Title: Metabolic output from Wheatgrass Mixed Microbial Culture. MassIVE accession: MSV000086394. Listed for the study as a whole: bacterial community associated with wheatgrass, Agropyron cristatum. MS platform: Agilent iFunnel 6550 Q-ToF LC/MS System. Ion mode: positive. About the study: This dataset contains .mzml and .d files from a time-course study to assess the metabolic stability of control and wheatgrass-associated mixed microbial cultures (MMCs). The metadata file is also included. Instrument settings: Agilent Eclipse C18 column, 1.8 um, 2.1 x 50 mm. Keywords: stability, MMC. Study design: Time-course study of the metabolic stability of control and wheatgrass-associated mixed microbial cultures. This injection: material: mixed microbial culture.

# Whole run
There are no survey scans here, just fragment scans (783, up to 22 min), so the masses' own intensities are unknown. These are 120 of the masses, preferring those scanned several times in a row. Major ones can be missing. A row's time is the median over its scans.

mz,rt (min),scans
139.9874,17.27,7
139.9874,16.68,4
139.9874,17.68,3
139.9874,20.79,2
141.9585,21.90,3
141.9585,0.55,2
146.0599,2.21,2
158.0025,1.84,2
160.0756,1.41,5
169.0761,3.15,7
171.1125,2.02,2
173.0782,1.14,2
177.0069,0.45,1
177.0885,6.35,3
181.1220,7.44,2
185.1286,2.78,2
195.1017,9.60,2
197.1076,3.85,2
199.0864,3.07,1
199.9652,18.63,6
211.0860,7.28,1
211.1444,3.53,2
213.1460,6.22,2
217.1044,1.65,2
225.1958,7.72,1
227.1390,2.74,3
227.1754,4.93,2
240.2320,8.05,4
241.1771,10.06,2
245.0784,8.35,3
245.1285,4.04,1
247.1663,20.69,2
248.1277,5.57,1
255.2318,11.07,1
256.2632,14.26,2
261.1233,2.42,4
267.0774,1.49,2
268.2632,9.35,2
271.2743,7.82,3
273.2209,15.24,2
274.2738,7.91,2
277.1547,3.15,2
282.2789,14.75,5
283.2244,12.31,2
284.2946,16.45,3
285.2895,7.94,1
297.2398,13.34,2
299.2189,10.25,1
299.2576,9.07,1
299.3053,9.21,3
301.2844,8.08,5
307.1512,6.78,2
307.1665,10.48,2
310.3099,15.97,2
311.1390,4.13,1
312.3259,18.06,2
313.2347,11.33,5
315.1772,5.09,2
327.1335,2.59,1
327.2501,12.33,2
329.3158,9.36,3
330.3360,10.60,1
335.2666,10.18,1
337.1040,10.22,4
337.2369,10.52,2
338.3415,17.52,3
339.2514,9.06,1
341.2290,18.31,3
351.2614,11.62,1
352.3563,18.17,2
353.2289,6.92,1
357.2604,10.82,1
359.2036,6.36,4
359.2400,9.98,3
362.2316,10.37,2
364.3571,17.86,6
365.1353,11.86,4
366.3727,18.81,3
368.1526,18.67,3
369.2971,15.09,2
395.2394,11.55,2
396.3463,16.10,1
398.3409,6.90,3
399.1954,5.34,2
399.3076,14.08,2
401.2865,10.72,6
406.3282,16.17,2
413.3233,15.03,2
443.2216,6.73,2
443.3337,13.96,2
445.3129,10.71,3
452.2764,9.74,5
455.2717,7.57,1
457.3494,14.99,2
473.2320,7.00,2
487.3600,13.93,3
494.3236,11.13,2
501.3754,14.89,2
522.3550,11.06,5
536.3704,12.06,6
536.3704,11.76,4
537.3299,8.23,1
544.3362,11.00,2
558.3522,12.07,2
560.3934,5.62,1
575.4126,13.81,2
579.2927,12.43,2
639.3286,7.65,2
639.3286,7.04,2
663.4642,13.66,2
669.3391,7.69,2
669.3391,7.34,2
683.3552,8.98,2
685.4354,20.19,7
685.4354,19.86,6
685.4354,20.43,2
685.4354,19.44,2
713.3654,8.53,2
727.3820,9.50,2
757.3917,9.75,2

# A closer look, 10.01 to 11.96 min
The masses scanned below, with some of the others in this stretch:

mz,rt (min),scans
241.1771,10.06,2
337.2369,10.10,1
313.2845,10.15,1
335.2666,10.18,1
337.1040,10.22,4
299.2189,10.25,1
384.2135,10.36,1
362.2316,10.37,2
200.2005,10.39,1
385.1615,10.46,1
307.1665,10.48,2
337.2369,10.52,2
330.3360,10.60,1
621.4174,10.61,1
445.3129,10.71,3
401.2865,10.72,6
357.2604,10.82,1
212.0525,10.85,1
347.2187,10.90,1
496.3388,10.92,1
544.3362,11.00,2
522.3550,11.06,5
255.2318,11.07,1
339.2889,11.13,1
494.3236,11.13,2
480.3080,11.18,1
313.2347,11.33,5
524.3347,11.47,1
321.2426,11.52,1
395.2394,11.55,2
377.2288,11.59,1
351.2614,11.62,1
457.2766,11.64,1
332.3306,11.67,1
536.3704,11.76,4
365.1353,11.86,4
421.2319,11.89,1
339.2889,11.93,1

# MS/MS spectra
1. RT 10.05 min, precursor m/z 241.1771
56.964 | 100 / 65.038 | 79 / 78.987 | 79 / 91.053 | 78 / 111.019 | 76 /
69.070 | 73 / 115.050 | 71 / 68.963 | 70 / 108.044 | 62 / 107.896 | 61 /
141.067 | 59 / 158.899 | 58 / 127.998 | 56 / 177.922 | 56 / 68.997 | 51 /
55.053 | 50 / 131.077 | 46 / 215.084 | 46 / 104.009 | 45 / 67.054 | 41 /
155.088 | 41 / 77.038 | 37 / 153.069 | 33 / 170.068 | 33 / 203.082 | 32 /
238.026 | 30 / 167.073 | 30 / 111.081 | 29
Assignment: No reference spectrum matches. No confident formula.

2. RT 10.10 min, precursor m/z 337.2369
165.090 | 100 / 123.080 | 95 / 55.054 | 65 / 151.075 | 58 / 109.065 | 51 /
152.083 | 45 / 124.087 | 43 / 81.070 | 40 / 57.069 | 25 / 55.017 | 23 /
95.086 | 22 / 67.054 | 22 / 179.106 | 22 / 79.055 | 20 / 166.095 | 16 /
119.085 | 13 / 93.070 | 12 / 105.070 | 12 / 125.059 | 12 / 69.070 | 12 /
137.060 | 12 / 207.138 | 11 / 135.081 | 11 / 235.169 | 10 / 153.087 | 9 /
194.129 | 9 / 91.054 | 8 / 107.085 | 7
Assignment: C20H33O4+; most likely C20H32O4 as [M+H]+. No structure assigned. (p = 0.93).
Peak assignments:
- 235.169 C15H23O2+
- 207.138 C13H19O2+
- 179.106 C11H15O2+
- 165.090 C10H13O2+
- 152.083 C9H12O2+•
- 151.075 C9H11O2+
- 137.060 C8H9O2+
- 135.081 C9H11O+
- 125.059 C7H9O2+
- 123.080 C8H11O+
- 119.085 C9H11+
- 109.065 C7H9O+
- 107.085 C8H11+
- 105.070 C8H9+
- 95.086 C7H11+
- 93.070 C7H9+
- 91.054 C7H7+
- 81.070 C6H9+
- 79.055 C6H7+
- 69.070 C5H9+
- 67.054 C5H7+
- 57.069 C4H9+
- 55.054 C4H7+
- 55.017 C3H3O+

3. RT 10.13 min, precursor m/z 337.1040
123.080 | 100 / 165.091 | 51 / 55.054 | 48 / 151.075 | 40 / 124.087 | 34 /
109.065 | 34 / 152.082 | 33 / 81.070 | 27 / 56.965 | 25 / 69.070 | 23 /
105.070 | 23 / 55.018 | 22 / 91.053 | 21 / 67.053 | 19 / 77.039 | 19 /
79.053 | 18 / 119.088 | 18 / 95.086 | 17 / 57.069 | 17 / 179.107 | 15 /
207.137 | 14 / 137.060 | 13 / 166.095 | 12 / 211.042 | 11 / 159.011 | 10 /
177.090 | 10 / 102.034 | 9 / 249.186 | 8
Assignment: Best ion formula, uncertain: C18H18NaO5+. This spectrum alone may not be enough to confirm it. (p = 0.74).
Peak assignments:
- 179.107 C11H15O2+
- 177.090 C11H13O2+
- 165.091 C10H13O2+
- 152.082 C9H12O2+•
- 151.075 C9H11O2+
- 137.060 C8H9O2+
- 123.080 C8H11O+
- 109.065 C7H9O+
- 105.070 C8H9+
- 95.086 C7H11+
- 91.053 C7H7+
- 81.070 C6H9+
- 77.039 C6H5+
- 69.070 C5H9+
- 57.069 C4H9+
- 55.054 C4H7+
- 55.018 C3H3O+

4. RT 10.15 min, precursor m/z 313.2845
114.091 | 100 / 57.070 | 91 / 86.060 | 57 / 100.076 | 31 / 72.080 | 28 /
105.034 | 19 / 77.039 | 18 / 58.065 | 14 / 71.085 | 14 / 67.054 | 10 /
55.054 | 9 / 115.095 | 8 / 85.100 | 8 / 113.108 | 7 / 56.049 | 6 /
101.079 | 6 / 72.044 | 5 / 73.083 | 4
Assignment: C18H37N2O2+; most likely C18H36N2O2 as [M+H]+. No structure assigned. (p = 0.97).
Peak assignments:
- 114.091 C6H12NO+
- 105.034 C7H5O+
- 100.076 C5H10NO+
- 86.060 C4H8NO+
- 85.100 C6H13+
- 77.039 C6H5+
- 72.080 C4H10N+
- 72.044 C3H6NO+
- 71.085 C5H11+
- 67.054 C5H7+
- 58.065 C3H8N+
- 57.070 C4H9+
- 56.049 C3H6N+
- 55.054 C4H7+

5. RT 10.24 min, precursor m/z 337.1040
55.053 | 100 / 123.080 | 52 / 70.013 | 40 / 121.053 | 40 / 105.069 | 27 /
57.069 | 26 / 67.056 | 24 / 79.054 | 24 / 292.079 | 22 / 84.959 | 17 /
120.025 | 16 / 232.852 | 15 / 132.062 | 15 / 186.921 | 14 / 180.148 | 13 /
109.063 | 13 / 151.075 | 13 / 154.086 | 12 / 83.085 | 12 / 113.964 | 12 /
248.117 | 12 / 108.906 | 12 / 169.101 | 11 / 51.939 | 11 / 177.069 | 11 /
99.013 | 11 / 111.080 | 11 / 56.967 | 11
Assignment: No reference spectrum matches. No confident formula. Small ions: 169.101 C13H13+, 154.086 C8H12NO2+, 151.075 C9H11O2+, 123.080 C8H11O+, 111.080 C7H11O+, 105.069 C8H9+, 83.085 C6H11+, 79.054 C6H7+.

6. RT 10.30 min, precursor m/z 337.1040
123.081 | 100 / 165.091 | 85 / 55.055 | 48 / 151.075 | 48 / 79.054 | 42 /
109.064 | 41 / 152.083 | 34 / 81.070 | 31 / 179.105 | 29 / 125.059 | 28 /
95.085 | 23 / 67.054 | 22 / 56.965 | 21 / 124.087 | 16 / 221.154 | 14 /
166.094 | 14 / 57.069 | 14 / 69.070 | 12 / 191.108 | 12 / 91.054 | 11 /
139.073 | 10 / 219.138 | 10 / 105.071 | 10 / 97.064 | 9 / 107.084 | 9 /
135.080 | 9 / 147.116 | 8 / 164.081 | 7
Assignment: Best ion formula, uncertain: C18H18NaO5+. This spectrum alone may not be enough to confirm it. (p = 0.73).
Peak assignments:
- 165.091 C10H13O2+
- 152.083 C9H12O2+•
- 151.075 C9H11O2+
- 147.116 C11H15+
- 139.073 C6H12NaO2+
- 135.080 C9H11O+
- 125.059 C7H9O2+
- 123.081 C8H11O+
- 109.064 C7H9O+
- 97.064 C6H9O+
- 95.085 C7H11+
- 91.054 C7H7+
- 81.070 C6H9+
- 79.054 C6H7+
- 69.070 C5H9+
- 67.054 C5H7+
- 57.069 C4H9+
- 55.055 C4H7+

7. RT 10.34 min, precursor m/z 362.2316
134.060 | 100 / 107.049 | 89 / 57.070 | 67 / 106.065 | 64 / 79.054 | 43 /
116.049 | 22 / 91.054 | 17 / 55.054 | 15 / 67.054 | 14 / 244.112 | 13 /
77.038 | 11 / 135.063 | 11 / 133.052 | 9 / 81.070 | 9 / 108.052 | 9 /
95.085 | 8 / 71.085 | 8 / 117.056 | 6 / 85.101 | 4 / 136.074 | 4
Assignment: Best ion formula, uncertain: C21H32NO4+. This scan alone may not settle the call. (p = 0.77).
Peak assignments:
- 134.060 C8H8NO+
- 116.049 C8H6N+
- 107.049 C7H7O+
- 106.065 C7H8N+
- 95.085 C7H11+
- 91.054 C7H7+
- 85.101 C6H13+
- 81.070 C6H9+
- 79.054 C6H7+
- 77.038 C6H5+
- 71.085 C5H11+
- 67.054 C5H7+
- 57.070 C4H9+
- 55.054 C4H7+

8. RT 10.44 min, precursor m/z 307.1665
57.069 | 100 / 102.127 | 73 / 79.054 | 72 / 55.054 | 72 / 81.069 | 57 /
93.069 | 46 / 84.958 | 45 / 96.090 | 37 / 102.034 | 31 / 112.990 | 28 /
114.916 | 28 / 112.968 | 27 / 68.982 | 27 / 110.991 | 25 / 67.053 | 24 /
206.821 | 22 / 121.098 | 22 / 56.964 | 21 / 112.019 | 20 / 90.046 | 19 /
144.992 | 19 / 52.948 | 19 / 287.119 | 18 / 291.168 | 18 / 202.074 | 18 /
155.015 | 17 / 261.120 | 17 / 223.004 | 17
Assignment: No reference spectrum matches. No confident formula. Small ions: 102.127 C6H16N+, 81.069 C6H9+, 79.054 C6H7+, 57.069 C4H9+, 55.054 C4H7+.

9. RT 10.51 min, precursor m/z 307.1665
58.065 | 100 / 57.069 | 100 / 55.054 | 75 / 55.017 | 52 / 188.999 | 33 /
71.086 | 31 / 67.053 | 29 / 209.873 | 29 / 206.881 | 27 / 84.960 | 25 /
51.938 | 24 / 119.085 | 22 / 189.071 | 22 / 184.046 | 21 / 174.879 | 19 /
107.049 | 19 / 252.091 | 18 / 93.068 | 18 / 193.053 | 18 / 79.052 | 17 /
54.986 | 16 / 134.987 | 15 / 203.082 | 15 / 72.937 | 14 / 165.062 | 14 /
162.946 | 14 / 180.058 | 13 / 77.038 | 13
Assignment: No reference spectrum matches. No confident formula. Small ions: 119.085 C9H11+, 107.049 C7H7O+, 77.038 C6H5+, 58.065 C3H8N+, 57.069 C4H9+, 55.054 C4H7+, 55.017 C3H3O+.

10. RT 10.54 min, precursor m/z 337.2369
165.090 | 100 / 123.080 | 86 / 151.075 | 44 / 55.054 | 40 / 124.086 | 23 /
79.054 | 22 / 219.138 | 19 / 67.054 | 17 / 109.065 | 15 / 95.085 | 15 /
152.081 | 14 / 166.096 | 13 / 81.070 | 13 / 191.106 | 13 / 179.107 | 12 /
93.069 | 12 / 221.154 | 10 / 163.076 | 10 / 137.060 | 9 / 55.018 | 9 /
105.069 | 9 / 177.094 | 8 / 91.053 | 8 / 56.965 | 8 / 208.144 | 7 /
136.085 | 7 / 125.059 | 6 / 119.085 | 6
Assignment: C20H33O4+; most likely C20H32O4 as [M+H]+. No structure assigned. (p = 0.92).
Peak assignments:
- 221.154 C14H21O2+
- 219.138 C14H19O2+
- 191.106 C12H15O2+
- 179.107 C11H15O2+
- 165.090 C10H13O2+
- 163.076 C10H11O2+
- 151.075 C9H11O2+
- 137.060 C8H9O2+
- 125.059 C7H9O2+
- 123.080 C8H11O+
- 119.085 C9H11+
- 109.065 C7H9O+
- 105.069 C8H9+
- 95.085 C7H11+
- 93.069 C7H9+
- 91.053 C7H7+
- 81.070 C6H9+
- 79.054 C6H7+
- 67.054 C5H7+
- 55.054 C4H7+
- 55.018 C3H3O+

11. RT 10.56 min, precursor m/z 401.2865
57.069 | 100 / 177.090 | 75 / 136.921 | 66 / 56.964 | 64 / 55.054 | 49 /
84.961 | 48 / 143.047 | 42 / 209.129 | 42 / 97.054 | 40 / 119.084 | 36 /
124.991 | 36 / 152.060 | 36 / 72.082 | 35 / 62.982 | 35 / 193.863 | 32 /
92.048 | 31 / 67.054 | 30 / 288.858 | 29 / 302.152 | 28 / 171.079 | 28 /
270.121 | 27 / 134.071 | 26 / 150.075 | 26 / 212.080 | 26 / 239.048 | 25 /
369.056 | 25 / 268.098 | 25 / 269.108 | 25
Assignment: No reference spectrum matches. No confident formula. Small ions: 134.071 C7H8N3+, 67.054 C5H7+, 57.069 C4H9+.

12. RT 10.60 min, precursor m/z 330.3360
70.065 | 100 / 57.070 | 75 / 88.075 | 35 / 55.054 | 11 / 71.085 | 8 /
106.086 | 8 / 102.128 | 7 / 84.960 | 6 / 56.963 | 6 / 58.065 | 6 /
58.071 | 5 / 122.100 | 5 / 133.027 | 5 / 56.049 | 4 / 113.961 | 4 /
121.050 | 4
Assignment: Composition C20H44NO2+; not identified further. (p = 0.97).
Peak assignments:
- 71.085 C5H11+
- 57.070 C4H9+
- 55.054 C4H7+

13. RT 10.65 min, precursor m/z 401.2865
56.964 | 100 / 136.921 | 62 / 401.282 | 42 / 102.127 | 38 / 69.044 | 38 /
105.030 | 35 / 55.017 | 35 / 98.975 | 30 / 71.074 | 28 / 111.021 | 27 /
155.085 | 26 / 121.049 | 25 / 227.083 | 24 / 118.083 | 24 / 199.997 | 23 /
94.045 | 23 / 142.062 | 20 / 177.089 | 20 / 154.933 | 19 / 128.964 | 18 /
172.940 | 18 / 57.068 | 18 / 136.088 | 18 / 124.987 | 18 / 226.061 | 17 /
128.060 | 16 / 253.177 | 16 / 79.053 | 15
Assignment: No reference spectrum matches. No confident formula. Small ions: 155.085 C12H11+, 121.049 C4H9O4+, 69.044 C3H5N2+, 55.017 C3H3O+.

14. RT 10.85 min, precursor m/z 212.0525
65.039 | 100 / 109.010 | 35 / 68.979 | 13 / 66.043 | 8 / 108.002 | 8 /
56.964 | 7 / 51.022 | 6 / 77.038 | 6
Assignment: Composition C13H10NS+; not identified further. (p = 0.98). Likely class: Benzothiazoles.
Peak assignments:
- 109.010 C6H5S+
- 77.038 C6H5+
- 68.979 C3HS+
- 65.039 C5H5+
- 51.022 C4H3+

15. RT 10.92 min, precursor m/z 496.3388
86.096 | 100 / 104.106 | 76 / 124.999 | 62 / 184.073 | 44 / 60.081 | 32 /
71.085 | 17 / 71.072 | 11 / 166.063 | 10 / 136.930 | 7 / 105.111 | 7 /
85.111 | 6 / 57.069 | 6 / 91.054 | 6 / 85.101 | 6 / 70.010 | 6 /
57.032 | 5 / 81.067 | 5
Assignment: Level 3: LPC 16:0 | C24H50NO7P | [M+H]+. Branching and the place of the chain on the backbone are not determined.
Peak assignments:
- 184.073 C5H15NO4P+
- 166.063 C5H13NO3P+
- 124.999 C2H6O4P+
- 104.106 C5H14NO+
- 91.054 C7H7+
- 86.096 C5H12N+
- 85.101 C6H13+
- 71.085 C5H11+
- 60.081 C3H10N+
- 57.069 C4H9+

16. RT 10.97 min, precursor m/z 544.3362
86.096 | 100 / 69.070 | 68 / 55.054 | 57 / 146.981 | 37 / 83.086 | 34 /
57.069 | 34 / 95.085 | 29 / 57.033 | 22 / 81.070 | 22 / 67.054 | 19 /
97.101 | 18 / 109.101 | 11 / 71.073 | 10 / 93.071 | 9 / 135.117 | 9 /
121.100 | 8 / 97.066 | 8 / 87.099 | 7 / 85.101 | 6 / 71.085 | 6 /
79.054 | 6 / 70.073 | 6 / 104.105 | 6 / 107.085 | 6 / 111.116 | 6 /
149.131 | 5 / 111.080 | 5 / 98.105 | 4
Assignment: Likely the lipid LPC 18:1 (C26H52NO7P, [M+Na]+). Another ion of the same compound would help confirm this. (p = 0.89).
Peak assignments:
- 149.131 C11H17+
- 146.981 C2H5NaO4P+
- 135.117 C10H15+
- 121.100 C9H13+
- 111.116 C8H15+
- 111.080 C7H11O+
- 109.101 C8H13+
- 107.085 C8H11+
- 97.101 C7H13+
- 95.085 C7H11+
- 93.071 C7H9+
- 86.096 C5H12N+
- 85.101 C6H13+
- 83.086 C6H11+
- 81.070 C6H9+
- 79.054 C6H7+
- 71.085 C5H11+
- 69.070 C5H9+
- 67.054 C5H7+
- 57.069 C4H9+
- 57.033 C3H5O+
- 55.054 C4H7+

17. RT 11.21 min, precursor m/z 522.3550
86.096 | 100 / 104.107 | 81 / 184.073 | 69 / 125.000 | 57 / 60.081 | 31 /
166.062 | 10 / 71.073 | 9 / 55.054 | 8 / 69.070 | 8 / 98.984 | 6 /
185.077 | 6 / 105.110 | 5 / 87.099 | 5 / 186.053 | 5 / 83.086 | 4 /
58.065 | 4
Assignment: This mass peaks at the same time as that of scan 16, and together they fit one molecule, C26H52NO7P, as [M+Na]+ there and [M+H]+ here. LPC 18:1, C26H52NO7P, [M+H]+; lysophosphatidylcholine by its class-specific fragments. Double-bond position and branching are not determined.
Peak assignments:
- 186.053 C4H13NO5P+
- 184.073 C5H15NO4P+
- 166.062 C5H13NO3P+
- 125.000 C2H6O4P+
- 104.107 C5H14NO+
- 98.984 H4O4P+
- 86.096 C5H12N+
- 83.086 C6H11+
- 69.070 C5H9+
- 60.081 C3H10N+
- 58.065 C3H8N+
- 55.054 C4H7+

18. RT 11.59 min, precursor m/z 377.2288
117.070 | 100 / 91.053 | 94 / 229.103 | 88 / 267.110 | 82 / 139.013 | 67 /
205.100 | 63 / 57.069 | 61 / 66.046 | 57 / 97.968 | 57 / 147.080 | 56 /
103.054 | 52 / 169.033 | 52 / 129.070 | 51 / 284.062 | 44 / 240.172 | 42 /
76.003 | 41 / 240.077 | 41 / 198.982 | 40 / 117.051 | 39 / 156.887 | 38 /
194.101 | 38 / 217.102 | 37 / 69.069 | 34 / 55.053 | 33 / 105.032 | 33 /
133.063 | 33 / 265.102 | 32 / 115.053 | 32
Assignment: Best ion formula, uncertain: C20H34NaO5+. Another ion of the same compound would help confirm this.

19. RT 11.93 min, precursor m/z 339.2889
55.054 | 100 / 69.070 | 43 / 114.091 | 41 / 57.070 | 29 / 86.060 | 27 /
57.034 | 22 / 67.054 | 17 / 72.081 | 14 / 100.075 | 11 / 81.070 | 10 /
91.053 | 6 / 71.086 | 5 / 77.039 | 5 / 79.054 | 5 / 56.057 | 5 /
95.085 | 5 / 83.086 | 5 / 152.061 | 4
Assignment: C21H39O3+; most likely C21H38O3 as [M+H]+. No structure assigned. (p = 0.76).
Peak assignments:
- 95.085 C7H11+
- 83.086 C6H11+
- 81.070 C6H9+
- 79.054 C6H7+
- 77.039 C6H5+
- 71.086 C5H11+
- 69.070 C5H9+
- 67.054 C5H7+
- 57.070 C4H9+
- 57.034 C3H5O+
- 55.054 C4H7+
Chance of each structure for C21H38O3 [M+H]+:
- Glycidyl oleate, CCCCCCCCC=CCCCCCCCC(=O)OCC1CO1, p=0.29
- other, p=0.71

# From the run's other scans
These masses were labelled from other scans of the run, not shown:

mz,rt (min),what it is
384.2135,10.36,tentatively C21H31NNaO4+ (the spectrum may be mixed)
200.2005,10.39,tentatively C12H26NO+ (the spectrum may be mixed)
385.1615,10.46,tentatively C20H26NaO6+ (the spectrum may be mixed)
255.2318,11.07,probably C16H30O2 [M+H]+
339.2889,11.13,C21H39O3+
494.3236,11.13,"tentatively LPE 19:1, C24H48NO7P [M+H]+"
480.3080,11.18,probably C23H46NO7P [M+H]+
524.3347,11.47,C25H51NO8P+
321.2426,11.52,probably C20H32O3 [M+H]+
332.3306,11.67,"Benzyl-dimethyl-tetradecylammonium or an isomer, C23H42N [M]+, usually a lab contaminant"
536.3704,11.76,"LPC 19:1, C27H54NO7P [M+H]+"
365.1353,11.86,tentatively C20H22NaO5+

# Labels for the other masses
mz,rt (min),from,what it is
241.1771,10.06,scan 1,no label
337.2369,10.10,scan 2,probably C20H32O4 [M+H]+
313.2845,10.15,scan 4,probably C18H36N2O2 [M+H]+
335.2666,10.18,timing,probably [M+Na]+ of the molecule that gives 313.2845 (C18H36N2O2)
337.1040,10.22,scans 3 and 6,tentatively C18H18NaO5+
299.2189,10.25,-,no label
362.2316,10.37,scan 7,tentatively C21H32NO4+
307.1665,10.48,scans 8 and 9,no label
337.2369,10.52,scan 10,probably C20H32O4 [M+H]+
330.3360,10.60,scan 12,C20H44NO2+
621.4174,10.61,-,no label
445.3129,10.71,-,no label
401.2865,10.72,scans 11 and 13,no label
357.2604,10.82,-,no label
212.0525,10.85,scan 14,C13H10NS+
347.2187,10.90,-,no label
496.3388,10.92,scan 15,"LPC 16:0, C24H50NO7P [M+H]+"
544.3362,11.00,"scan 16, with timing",probably [M+Na]+ of the molecule that gives 522.3550 (LPC 18:1)
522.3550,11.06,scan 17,"LPC 18:1, C26H52NO7P [M+H]+"
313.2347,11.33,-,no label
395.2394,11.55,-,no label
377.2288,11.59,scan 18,tentatively C20H34NaO5+
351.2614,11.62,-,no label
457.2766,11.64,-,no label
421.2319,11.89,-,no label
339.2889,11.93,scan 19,probably C21H38O3 [M+H]+

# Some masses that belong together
- At 10.15 min, 2 masses probably come from one molecule, C18H36N2O2: 313.2845 [M+H]+ and 335.2666 [M+Na]+.
- At 11.06 min, 2 masses probably come from one molecule, LPC 18:1 (C26H52NO7P): 522.3550 [M+H]+ and 544.3362 [M+Na]+.